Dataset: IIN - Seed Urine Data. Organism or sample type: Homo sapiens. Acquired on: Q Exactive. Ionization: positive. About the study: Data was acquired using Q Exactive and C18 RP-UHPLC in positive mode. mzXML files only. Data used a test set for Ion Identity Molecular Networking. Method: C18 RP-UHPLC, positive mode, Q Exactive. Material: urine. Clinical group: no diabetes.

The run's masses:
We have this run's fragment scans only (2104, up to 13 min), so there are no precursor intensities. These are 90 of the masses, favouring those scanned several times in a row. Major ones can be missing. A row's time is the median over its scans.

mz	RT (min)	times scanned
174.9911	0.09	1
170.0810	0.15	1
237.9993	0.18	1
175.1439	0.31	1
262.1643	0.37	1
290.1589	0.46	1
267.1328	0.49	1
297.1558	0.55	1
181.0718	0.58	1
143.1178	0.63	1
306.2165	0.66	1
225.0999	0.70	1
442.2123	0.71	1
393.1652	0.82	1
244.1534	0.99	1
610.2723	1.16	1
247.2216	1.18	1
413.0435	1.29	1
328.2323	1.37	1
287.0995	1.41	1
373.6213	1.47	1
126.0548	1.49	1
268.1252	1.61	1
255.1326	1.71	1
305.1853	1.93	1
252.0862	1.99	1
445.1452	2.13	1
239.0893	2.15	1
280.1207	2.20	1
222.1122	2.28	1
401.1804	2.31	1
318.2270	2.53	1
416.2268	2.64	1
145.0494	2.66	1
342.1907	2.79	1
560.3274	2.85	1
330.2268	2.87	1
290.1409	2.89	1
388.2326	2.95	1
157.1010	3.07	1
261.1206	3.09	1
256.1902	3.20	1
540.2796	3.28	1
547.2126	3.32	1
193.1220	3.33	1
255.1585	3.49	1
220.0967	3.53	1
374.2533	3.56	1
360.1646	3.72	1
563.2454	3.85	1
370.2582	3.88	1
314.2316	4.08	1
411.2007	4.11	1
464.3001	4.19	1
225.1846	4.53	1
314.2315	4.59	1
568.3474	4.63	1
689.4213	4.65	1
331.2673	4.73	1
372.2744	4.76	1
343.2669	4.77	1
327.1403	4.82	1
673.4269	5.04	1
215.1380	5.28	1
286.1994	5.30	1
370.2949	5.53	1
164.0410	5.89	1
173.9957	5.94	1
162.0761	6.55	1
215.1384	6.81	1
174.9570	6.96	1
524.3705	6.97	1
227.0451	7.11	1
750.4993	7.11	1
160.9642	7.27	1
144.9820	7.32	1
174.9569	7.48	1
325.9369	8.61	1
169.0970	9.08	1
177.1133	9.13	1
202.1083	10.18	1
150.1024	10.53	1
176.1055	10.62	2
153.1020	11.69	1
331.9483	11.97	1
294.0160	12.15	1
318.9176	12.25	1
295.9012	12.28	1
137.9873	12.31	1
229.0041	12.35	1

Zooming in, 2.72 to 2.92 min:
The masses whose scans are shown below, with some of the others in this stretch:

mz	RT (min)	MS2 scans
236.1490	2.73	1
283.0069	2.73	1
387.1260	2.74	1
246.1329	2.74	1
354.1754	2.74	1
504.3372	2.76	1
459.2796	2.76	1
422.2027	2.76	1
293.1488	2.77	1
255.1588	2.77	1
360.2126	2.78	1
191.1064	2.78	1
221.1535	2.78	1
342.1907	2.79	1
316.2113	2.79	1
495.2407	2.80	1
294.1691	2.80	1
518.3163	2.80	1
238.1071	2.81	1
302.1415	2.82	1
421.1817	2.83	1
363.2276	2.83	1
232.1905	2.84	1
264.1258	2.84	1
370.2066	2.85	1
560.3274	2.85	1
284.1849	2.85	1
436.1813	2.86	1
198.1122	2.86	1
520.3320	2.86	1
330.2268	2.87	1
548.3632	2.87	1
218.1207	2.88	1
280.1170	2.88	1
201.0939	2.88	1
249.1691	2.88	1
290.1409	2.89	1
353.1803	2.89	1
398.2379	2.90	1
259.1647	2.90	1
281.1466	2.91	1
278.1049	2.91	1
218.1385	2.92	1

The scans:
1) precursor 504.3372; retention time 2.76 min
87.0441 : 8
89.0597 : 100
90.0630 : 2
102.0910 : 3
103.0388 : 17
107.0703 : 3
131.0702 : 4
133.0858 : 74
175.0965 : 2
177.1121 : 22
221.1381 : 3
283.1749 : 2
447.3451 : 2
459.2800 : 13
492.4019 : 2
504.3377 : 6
[M+NH4]+ of C22H46O11; best candidate, uncertain: CCOCCOCCOCCOCCOCCOCCOCCOCCOCCOCCO. Likely class: Organooxygen compounds.
Assigned peaks:
m/z 87.0441 C4H7O2+
m/z 89.0597 C4H9O2+
m/z 103.0388 C4H7O3+
m/z 133.0858 C6H13O3+
m/z 177.1121 C8H17O4+
m/z 459.2800 C20H43O11+ (C2H7N lost)
m/z 504.3377 precursor
Ranked candidates for C22H46O11 [M+NH4]+:
CCOCCOCCOCCOCCOCCOCCOCCOCCOCCOCCO 63%
OCCOCCOCCOCCOCCCCOCCOCCOCCOCCOCCO 3%
other 34%

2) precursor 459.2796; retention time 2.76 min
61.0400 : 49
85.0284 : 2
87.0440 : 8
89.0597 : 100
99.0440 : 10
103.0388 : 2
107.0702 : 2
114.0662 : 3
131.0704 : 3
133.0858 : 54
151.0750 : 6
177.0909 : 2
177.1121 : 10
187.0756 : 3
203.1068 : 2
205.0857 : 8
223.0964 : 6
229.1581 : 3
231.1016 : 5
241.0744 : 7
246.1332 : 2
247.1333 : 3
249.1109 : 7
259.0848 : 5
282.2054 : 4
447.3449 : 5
[M+H]+ of C20H42O11; best candidate, uncertain: decaethylene glycol, OCCOCCOCCOCCOCCOCCOCCOCCOCCOCCO. Likely class: Organooxygen compounds.
Assigned peaks:
m/z 87.0440 C4H7O2+
m/z 89.0597 C4H9O2+
m/z 99.0440 C5H7O2+
m/z 133.0858 C6H13O3+
m/z 151.0750 C9H11O2+
m/z 177.1121 C8H17O4+
m/z 205.0857 C12H13O3+
m/z 223.0964 C12H15O4+
m/z 231.1016 C14H15O3+
m/z 249.1109 C14H17O4+
Ranked candidates for C20H42O11 [M+H]+:
decaethylene glycol, OCCOCCOCCOCCOCCOCCOCCOCCOCCOCCO 69%
other 31%

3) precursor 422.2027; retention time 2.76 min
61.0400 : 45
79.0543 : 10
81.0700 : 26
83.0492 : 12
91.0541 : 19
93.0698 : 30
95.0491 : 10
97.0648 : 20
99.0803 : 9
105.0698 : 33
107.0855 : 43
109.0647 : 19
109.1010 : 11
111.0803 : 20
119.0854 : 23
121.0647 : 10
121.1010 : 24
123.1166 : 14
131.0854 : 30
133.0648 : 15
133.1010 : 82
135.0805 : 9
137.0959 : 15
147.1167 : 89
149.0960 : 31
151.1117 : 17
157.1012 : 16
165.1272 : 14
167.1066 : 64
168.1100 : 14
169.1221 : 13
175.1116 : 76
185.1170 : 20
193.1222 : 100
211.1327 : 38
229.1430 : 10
Ion C18H32NO10+, likely [M+NH4]+ of C18H28O10; structure open.
Assigned peaks:
m/z 79.0543 C6H7+
m/z 81.0700 C6H9+
m/z 83.0492 C5H7O+
m/z 91.0541 C7H7+
m/z 93.0698 C7H9+
m/z 95.0491 C6H7O+
m/z 97.0648 C6H9O+
m/z 99.0803 C6H11O+
m/z 105.0698 C8H9+
m/z 107.0855 C8H11+
m/z 109.0647 C7H9O+
m/z 109.1010 C8H13+
m/z 111.0803 C7H11O+
m/z 119.0854 C9H11+
m/z 121.0647 C8H9O+
m/z 121.1010 C9H13+
m/z 123.1166 C9H15+
m/z 131.0854 C10H11+
m/z 133.0648 C9H9O+
m/z 133.1010 C10H13+
m/z 135.0805 C9H11O+
m/z 137.0959 C9H13O+
m/z 147.1167 C11H15+
m/z 149.0960 C10H13O+
m/z 151.1117 C10H15O+
m/z 157.1012 C12H13+
m/z 165.1272 C11H17O+
m/z 167.1066 C10H15O2+
m/z 169.1221 C10H17O2+
m/z 175.1116 C12H15O+
m/z 185.1170 C10H17O3+
m/z 193.1222 C12H17O2+
m/z 211.1327 C12H19O3+
m/z 229.1430 C12H21O4+

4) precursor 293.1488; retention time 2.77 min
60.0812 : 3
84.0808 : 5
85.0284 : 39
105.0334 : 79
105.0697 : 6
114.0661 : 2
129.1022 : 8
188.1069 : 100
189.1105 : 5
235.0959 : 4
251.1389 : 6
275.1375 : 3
Likely 2-acetamido-6-benzamidohexanoic acid, CC(=O)NC(CCCCNC(=O)c1ccccc1)C(=O)O (C15H20N2O4, [M+H]+). Likely class: Benzene and substituted derivatives.
Assigned peaks:
m/z 84.0808 C5H10N+
m/z 85.0284 C4H5O2+
m/z 105.0334 C7H5O+ benzoyl
m/z 105.0697 C8H9+
m/z 129.1022 C6H13N2O+
m/z 188.1069 C12H14NO+
m/z 251.1389 C13H19N2O3+ (C2H2O lost)
Ranked candidates for C15H20N2O4 [M+H]+:
2-acetamido-6-benzamidohexanoic acid, CC(=O)NC(CCCCNC(=O)c1ccccc1)C(=O)O 74%
other 26%

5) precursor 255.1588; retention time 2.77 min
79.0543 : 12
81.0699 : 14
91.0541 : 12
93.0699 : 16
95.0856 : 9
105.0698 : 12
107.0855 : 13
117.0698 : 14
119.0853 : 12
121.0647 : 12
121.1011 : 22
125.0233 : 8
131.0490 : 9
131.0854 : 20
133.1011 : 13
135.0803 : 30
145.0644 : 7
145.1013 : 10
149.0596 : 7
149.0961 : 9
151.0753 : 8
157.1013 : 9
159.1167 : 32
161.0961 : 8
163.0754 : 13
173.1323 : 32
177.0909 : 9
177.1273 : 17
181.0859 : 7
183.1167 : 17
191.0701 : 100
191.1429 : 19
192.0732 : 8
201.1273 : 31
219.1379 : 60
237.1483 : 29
Ion C14H23O4+, likely [M+H]+ of C14H22O4; structure open.
Assigned peaks:
m/z 79.0543 C6H7+
m/z 81.0699 C6H9+
m/z 91.0541 C7H7+
m/z 93.0699 C7H9+
m/z 95.0856 C7H11+
m/z 105.0698 C8H9+
m/z 107.0855 C8H11+
m/z 117.0698 C9H9+
m/z 119.0853 C9H11+
m/z 121.0647 C8H9O+
m/z 121.1011 C9H13+
m/z 125.0233 C6H5O3+
m/z 131.0490 C9H7O+
m/z 131.0854 C10H11+
m/z 133.1011 C10H13+
m/z 135.0803 C9H11O+
m/z 145.1013 C11H13+
m/z 149.0961 C10H13O+
m/z 151.0753 C9H11O2+
m/z 157.1013 C12H13+
m/z 159.1167 C12H15+
m/z 161.0961 C11H13O+
m/z 173.1323 C13H17+
m/z 177.0909 C11H13O2+
m/z 177.1273 C12H17O+ (C2H6O3 lost)
m/z 181.0859 C10H13O3+ (C4H10O lost)
m/z 183.1167 C14H15+
m/z 191.1429 C13H19O+ (CH2O2 + H2O lost)
m/z 201.1273 C14H17O+ (3 H2O lost)
m/z 219.1379 C14H19O2+ (2 H2O lost)
m/z 237.1483 C14H21O3+ (H2O lost)

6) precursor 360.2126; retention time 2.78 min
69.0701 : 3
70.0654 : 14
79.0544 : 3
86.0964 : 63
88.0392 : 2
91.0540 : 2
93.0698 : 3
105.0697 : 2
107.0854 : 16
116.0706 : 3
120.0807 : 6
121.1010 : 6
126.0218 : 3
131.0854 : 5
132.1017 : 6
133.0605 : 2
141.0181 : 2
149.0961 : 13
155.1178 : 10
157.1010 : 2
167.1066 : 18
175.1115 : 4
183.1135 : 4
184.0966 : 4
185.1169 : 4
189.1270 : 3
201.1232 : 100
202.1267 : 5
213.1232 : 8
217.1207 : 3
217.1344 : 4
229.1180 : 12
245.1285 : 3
[M+H]+ of C16H29N3O6; a weak lead is Asp-Ile-Ile, CCC(C)C(NC(=O)C(NC(=O)C(N)CC(=O)O)C(C)CC)C(=O)O or something close to it.
Assigned peaks:
m/z 70.0654 C4H8N+
m/z 86.0964 C5H12N+
m/z 107.0854 C8H11+
m/z 120.0807 C8H10N+
m/z 121.1010 C9H13+
m/z 131.0854 C10H11+
m/z 132.1017 C6H14NO2+
m/z 149.0961 C10H13O+
m/z 155.1178 C8H15N2O+
m/z 167.1066 C10H15O2+
m/z 201.1232 C9H17N2O3+
m/z 213.1232 C10H17N2O3+
m/z 229.1180 C10H17N2O4+

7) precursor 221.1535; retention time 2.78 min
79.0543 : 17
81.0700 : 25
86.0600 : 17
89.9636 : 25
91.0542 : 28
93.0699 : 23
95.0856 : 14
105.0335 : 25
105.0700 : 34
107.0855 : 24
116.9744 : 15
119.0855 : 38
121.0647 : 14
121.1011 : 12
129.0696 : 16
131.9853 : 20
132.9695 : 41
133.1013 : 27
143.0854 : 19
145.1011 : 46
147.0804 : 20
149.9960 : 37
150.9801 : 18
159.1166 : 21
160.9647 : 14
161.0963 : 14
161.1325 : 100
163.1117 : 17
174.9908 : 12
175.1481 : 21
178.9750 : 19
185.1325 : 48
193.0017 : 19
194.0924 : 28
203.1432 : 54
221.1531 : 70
Neutral losses: H2O to 203.1432, 2 H2O to 185.1325, CH2O2 to 175.1481, C2H4O2 to 161.1325. Small ions: 163.1117 C11H15O+, 161.1325 C12H17+, 159.1166 C12H15+, 145.1011 C11H13+, 133.1013 C10H13+, 121.1011 C9H13+, 121.0647 C8H9O+, 119.0855 C9H11+, 107.0855 C8H11+, 105.0700 C8H9+, 95.0856 C7H11+, 93.0699 C7H9+, 91.0542 C7H7+, 81.0700 C6H9+, 79.0543 C6H7+. Often a marker: 91.0542 (benzyl or tropylium); isomers are possible.

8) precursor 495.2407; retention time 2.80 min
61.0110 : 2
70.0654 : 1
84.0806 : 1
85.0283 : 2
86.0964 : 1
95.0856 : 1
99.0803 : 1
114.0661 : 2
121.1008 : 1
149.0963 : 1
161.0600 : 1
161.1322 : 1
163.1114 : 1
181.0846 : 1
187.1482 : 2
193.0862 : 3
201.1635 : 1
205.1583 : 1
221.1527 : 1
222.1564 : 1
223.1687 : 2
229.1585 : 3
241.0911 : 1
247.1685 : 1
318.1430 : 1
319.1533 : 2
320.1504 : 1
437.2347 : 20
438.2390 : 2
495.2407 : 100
Tentative composition C20H40NaO12+. This scan alone may not settle the call.
Assigned peaks:
m/z 85.0283 C4H5O2+
m/z 95.0856 C7H11+
m/z 187.1482 C14H19+
m/z 193.0862 C11H13O3+
m/z 223.1687 C14H23O2+
m/z 229.1585 C16H21O+
m/z 247.1685 C16H23O2+
m/z 437.2347 C18H38NaO10+ (C2H2O2 lost)
m/z 495.2407 precursor

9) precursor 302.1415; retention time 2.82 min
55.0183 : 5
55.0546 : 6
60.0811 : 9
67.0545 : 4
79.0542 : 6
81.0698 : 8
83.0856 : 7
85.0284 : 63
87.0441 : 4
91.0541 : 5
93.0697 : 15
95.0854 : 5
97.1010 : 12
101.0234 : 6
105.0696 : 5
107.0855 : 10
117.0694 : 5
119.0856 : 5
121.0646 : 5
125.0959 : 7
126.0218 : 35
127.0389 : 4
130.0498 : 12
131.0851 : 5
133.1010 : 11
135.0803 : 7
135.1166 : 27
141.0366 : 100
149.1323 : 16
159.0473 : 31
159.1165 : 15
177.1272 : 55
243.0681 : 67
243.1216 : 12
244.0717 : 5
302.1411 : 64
Tentative composition C14H24NO4S+.
Assigned peaks:
m/z 55.0183 C3H3O+
m/z 55.0546 C4H7+
m/z 60.0811 C3H10N+
m/z 67.0545 C5H7+
m/z 79.0542 C6H7+
m/z 81.0698 C6H9+
m/z 83.0856 C6H11+
m/z 85.0284 C4H5O2+
m/z 87.0441 C4H7O2+
m/z 91.0541 C7H7+
m/z 93.0697 C7H9+
m/z 95.0854 C7H11+
m/z 97.1010 C7H13+
m/z 101.0234 C4H5O3+
m/z 105.0696 C8H9+
m/z 107.0855 C8H11+
m/z 117.0694 C9H9+
m/z 119.0856 C9H11+
m/z 121.0646 C8H9O+
m/z 125.0959 C8H13O+
m/z 126.0218 C2H8NO3S+
m/z 127.0389 C6H7O3+
m/z 130.0498 C5H8NO3+
m/z 131.0851 C10H11+
m/z 133.1010 C10H13+
m/z 135.0803 C9H11O+
m/z 135.1166 C10H15+
m/z 141.0366 C7H9OS+
m/z 149.1323 C11H17+
m/z 159.0473 C7H11O2S+
m/z 159.1165 C12H15+
m/z 177.1272 C12H17O+
m/z 243.0681 C11H15O4S+ (C3H9N lost)
m/z 302.1411 precursor

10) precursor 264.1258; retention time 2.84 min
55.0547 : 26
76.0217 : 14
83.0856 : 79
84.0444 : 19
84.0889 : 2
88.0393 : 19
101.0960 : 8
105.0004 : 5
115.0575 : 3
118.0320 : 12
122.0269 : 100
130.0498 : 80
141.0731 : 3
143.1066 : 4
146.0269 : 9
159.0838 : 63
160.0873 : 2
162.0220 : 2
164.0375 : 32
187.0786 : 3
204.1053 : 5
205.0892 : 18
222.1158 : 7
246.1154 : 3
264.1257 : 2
Ion formula C11H22NO4S+; adduct and structure open. Likely class: Carboxylic acids and derivatives.
Assigned peaks:
m/z 55.0547 C4H7+
m/z 76.0217 C2H6NS+
m/z 83.0856 C6H11+
m/z 84.0444 C4H6NO+
m/z 88.0393 C3H6NO2+
m/z 101.0960 C6H13O+
m/z 105.0004 C3H5O2S+
m/z 118.0320 C4H8NOS+
m/z 122.0269 C3H8NO2S+
m/z 130.0498 C5H8NO3+
m/z 143.1066 C8H15O2+
m/z 146.0269 C5H8NO2S+
m/z 159.0838 C8H15OS+
m/z 164.0375 C5H10NO3S+
m/z 204.1053 C9H18NO2S+ (C2H4O2 lost)
m/z 205.0892 C9H17O3S+ (C2H5NO lost)
m/z 222.1158 C9H20NO3S+ (C2H2O lost)
m/z 264.1257 precursor

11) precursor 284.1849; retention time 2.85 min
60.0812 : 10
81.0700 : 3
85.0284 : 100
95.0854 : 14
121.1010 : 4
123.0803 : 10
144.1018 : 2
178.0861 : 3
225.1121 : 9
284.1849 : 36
CAR 8:2, C15H25NO4, [M+H]+; acylcarnitine by its class-specific fragments.
Assigned peaks:
m/z 60.0812 C3H10N+
m/z 85.0284 C4H5O2+
m/z 95.0854 C7H11+
m/z 121.1010 C9H13+
m/z 123.0803 C8H11O+
m/z 225.1121 C12H17O4+ (C3H9N lost)
m/z 284.1849 precursor

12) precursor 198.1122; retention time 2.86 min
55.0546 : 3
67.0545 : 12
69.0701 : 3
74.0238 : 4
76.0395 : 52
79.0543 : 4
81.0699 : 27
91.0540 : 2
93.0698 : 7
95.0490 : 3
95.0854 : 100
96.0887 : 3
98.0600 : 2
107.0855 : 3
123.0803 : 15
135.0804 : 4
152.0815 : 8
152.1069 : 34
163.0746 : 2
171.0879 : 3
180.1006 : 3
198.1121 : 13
Ion formula C10H16NO3+; adduct and structure open. Likely class: Carboxylic acids and derivatives.
Assigned peaks:
m/z 67.0545 C5H7+
m/z 76.0395 C2H6NO2+
m/z 81.0699 C6H9+
m/z 93.0698 C7H9+
m/z 95.0854 C7H11+
m/z 123.0803 C8H11O+ (C2H5NO2 lost)
m/z 135.0804 C9H11O+ (CH5NO2 lost)
m/z 152.1069 C9H14NO+ (CH2O2 lost)
m/z 198.1121 precursor

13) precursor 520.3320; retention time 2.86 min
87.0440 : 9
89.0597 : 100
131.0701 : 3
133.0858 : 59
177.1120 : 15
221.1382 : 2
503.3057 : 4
undecaethylene glycol, C22H46O12, [M+NH4]+, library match (level 2). SMILES OCCOCCOCCOCCOCCOCCOCCOCCOCCOCCOCCO. Belongs to Organic oxygen compounds > Organooxygen compounds.
Assigned peaks:
m/z 87.0440 C4H7O2+
m/z 89.0597 C4H9O2+
m/z 131.0701 C6H11O3+
m/z 133.0858 C6H13O3+
m/z 177.1120 C8H17O4+
m/z 221.1382 C10H21O5+
m/z 503.3057 C22H47O12+ (NH3 lost)

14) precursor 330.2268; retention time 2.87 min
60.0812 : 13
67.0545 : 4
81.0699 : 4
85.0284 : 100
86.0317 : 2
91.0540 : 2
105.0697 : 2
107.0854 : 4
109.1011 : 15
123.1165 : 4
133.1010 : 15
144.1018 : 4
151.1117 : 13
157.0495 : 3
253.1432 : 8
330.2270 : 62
CAR 10:1;O, C17H31NO5, [M+H]+; acylcarnitine by its class-specific fragments.
Assigned peaks:
m/z 60.0812 C3H10N+
m/z 67.0545 C5H7+
m/z 81.0699 C6H9+
m/z 85.0284 C4H5O2+
m/z 107.0854 C8H11+
m/z 109.1011 C8H13+
m/z 133.1010 C10H13+
m/z 144.1018 C7H14NO2+
m/z 151.1117 C10H15O+
m/z 253.1432 C14H21O4+
m/z 330.2270 precursor

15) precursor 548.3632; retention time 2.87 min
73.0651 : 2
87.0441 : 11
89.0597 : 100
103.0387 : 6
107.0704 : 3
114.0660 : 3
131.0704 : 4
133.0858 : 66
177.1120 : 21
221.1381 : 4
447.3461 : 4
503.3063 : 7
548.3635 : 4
Ion C24H54NO12+, likely [M+NH4]+ of C24H50O12; structure open. Likely class: Organooxygen compounds.
Assigned peaks:
m/z 87.0441 C4H7O2+
m/z 89.0597 C4H9O2+
m/z 103.0387 C4H7O3+
m/z 133.0858 C6H13O3+
m/z 177.1120 C8H17O4+
m/z 503.3063 C22H47O12+ (C2H7N lost)
m/z 548.3635 precursor
Ranked candidates for C24H50O12 [M+NH4]+:
CCOCCOCCOCCOCCOCCOCCOCCOCCOCCOCCOCCO (in silico) 13%
other 87%

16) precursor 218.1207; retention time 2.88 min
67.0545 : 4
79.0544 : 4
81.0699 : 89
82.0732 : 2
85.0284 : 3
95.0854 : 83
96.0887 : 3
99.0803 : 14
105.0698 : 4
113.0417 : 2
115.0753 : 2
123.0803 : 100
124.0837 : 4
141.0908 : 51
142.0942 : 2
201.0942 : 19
Tentative composition C10H20NO2S+.
Assigned peaks:
m/z 79.0544 C6H7+
m/z 81.0699 C6H9+
m/z 95.0854 C7H11+
m/z 99.0803 C6H11O+
m/z 123.0803 C8H11O+
m/z 141.0908 C8H13O2+ (C2H7NS lost)
m/z 201.0942 C10H17O2S+ (NH3 lost)

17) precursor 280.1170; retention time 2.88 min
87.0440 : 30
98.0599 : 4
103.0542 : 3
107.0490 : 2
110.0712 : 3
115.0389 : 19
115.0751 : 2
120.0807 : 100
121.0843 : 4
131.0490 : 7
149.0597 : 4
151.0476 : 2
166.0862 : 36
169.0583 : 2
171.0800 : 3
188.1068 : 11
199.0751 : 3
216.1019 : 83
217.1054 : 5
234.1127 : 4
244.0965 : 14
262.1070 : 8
Ion C14H18NO5+, likely [M+H]+ of C14H17NO5; structure open. Likely class: Carboxylic acids and derivatives.
Assigned peaks:
m/z 87.0440 C4H7O2+
m/z 115.0389 C5H7O3+
m/z 120.0807 C8H10N+
m/z 131.0490 C9H7O+
m/z 149.0597 C9H9O2+
m/z 166.0862 C9H12NO2+
m/z 188.1068 C12H14NO+ (C2H4O4 lost)
m/z 216.1019 C13H14NO2+ (CH2O2 + H2O lost)
m/z 234.1127 C13H16NO3+ (CH2O2 lost)
m/z 244.0965 C14H14NO3+ (2 H2O lost)
m/z 262.1070 C14H16NO4+ (H2O lost)
Ranked candidates for C14H17NO5 [M+H]+:
5-[[(1S)-1-carboxy-2-phenylethyl]amino]-5-oxopentanoic acid, O=C(O)CCCC(=O)NC(Cc1ccccc1)C(=O)O 14%
CC(CC(=O)NC(Cc1ccccc1)C(=O)O)C(=O)O (in silico) 4%
CC(CC(=O)O)C(=O)NC(Cc1ccccc1)C(=O)O (in silico) 4%
other 78%

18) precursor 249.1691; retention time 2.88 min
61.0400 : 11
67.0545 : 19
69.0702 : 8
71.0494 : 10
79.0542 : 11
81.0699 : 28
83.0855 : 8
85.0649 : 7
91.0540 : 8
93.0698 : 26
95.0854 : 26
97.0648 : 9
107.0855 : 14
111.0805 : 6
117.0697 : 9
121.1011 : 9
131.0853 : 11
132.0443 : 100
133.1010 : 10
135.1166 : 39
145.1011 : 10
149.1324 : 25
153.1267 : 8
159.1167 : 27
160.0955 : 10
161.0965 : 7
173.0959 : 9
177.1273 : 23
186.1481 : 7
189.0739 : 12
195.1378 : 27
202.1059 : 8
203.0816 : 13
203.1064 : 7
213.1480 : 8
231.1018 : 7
Ion C12H25O5+, likely [M+H]+ of C12H24O5; structure open. This scan alone may not settle the call.
Assigned peaks:
m/z 67.0545 C5H7+
m/z 69.0702 C5H9+
m/z 71.0494 C4H7O+
m/z 79.0542 C6H7+
m/z 81.0699 C6H9+
m/z 83.0855 C6H11+
m/z 85.0649 C5H9O+
m/z 91.0540 C7H7+
m/z 93.0698 C7H9+
m/z 95.0854 C7H11+
m/z 97.0648 C6H9O+
m/z 107.0855 C8H11+
m/z 111.0805 C7H11O+
m/z 117.0697 C9H9+
m/z 121.1011 C9H13+
m/z 131.0853 C10H11+
m/z 133.1010 C10H13+
m/z 135.1166 C10H15+
m/z 145.1011 C11H13+
m/z 149.1324 C11H17+
m/z 153.1267 C10H17O+
m/z 159.1167 C12H15+
m/z 161.0965 C11H13O+
m/z 177.1273 C12H17O+
m/z 195.1378 C12H19O2+ (3 H2O lost)
m/z 213.1480 C12H21O3+ (2 H2O lost)
Ranked candidates for C12H24O5 [M+H]+:
3,5,7-trihydroxydodecanoic acid, CCCCCC(O)CC(O)CC(O)CC(=O)O 23%
other 77%

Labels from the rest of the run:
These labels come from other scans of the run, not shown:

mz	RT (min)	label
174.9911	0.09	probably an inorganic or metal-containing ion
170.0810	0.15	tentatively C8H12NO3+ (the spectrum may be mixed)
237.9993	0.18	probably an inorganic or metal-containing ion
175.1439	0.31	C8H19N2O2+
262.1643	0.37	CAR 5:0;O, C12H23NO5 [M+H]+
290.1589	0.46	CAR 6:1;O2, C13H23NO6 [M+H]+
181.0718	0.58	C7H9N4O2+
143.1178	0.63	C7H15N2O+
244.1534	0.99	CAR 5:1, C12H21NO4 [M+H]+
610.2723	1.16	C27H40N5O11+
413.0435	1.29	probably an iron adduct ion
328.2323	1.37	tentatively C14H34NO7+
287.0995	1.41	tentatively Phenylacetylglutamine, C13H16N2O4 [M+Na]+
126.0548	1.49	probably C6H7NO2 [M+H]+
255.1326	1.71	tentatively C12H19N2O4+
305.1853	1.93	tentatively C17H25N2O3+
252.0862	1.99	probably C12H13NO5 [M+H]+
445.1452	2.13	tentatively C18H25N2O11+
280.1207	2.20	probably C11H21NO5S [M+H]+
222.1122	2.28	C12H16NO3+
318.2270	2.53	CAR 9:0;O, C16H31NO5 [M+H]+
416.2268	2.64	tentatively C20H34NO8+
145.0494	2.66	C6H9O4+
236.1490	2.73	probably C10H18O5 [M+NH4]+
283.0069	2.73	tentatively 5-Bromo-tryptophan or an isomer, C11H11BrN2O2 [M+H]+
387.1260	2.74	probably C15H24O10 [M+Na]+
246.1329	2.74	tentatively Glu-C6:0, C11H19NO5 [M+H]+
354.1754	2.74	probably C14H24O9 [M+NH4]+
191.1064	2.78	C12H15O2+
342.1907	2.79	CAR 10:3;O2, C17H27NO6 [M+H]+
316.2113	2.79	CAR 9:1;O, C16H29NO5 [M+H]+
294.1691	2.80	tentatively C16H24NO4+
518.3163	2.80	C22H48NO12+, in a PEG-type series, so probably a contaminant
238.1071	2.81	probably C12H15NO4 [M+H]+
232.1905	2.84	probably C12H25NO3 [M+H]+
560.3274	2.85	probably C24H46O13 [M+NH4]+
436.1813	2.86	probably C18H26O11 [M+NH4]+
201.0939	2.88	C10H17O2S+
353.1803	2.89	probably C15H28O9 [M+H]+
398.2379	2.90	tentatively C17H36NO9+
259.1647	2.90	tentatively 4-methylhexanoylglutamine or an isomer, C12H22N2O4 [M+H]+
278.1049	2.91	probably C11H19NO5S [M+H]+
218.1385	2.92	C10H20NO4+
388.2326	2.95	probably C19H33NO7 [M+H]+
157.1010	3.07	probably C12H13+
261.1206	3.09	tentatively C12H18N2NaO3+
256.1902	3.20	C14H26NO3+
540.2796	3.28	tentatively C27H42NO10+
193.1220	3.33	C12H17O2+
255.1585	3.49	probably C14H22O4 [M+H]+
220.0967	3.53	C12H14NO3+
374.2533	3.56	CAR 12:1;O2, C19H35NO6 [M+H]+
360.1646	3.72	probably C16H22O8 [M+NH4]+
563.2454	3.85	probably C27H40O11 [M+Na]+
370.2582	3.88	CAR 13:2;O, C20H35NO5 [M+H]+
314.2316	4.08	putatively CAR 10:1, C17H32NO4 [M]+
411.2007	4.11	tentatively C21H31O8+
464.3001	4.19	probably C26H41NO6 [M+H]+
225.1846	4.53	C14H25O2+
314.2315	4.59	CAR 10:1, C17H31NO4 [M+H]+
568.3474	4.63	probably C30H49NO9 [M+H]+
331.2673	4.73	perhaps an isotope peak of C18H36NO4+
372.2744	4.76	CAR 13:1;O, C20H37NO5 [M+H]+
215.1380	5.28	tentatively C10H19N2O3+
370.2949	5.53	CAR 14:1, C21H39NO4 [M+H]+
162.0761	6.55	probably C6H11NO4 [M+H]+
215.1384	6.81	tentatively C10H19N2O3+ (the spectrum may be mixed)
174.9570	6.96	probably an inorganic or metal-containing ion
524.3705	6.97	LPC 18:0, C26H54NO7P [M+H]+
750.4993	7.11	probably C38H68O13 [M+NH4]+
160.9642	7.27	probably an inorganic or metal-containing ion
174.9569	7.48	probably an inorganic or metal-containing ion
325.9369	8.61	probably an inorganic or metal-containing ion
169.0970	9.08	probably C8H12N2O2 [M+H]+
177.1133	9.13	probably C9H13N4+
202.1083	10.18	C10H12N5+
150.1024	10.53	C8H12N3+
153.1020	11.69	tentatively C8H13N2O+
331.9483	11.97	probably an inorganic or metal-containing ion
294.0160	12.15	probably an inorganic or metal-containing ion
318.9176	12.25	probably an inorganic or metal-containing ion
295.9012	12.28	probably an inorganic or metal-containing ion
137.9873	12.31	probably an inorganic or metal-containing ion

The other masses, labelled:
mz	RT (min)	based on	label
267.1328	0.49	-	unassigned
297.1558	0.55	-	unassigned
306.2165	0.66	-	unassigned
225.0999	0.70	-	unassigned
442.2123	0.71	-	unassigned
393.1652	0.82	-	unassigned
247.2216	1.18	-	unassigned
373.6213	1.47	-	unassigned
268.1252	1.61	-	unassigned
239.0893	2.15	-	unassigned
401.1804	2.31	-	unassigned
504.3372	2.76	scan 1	tentatively CCOCCOCCOCCOCCOCCOCCOCCOCCOCCOCCO, C22H46O11 [M+NH4]+, usually a lab contaminant
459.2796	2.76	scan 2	tentatively decaethylene glycol, C20H42O11 [M+H]+, usually a lab contaminant
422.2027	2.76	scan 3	probably C18H28O10 [M+NH4]+
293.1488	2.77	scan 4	likely 2-acetamido-6-benzamidohexanoic acid, C15H20N2O4 [M+H]+
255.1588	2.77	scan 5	probably C14H22O4 [M+H]+
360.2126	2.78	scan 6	tentatively Asp-Ile-Ile or an isomer, C16H29N3O6 [M+H]+
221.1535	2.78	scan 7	unassigned
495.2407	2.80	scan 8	tentatively C20H40NaO12+
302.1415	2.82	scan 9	tentatively C14H24NO4S+
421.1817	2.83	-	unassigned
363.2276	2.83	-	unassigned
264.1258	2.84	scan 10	C11H22NO4S+
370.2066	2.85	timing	probably [M+NH4]+ of the molecule that gives 353.1803 (C15H28O9)
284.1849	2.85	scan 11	CAR 8:2, C15H25NO4 [M+H]+
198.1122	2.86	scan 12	C10H16NO3+
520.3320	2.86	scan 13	putatively undecaethylene glycol, C22H46O12 [M+NH4]+, usually a lab contaminant
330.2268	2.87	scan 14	CAR 10:1;O, C17H31NO5 [M+H]+
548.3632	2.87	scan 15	probably C24H50O12 [M+NH4]+
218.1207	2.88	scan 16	tentatively C10H20NO2S+
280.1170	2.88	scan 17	probably C14H17NO5 [M+H]+
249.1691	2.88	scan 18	probably C12H24O5 [M+H]+
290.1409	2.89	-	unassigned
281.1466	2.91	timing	probably [M+Na]+ of the molecule that gives 259.1647 (tentatively 4-methylhexanoylglutamine or an isomer)
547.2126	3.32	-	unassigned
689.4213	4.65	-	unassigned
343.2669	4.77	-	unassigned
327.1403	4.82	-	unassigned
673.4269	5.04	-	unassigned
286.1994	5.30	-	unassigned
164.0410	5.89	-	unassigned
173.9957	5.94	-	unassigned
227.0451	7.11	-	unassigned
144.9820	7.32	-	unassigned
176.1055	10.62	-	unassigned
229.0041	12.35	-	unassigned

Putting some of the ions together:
- At 2.89 min, 2 masses probably come from one molecule, C15H28O9: 353.1803 [M+H]+ and 370.2066 [M+NH4]+.
- At 2.90 min, 2 masses probably come from one molecule, tentatively 4-methylhexanoylglutamine or an isomer (C12H22N2O4): 259.1647 [M+H]+ and 281.1466 [M+Na]+.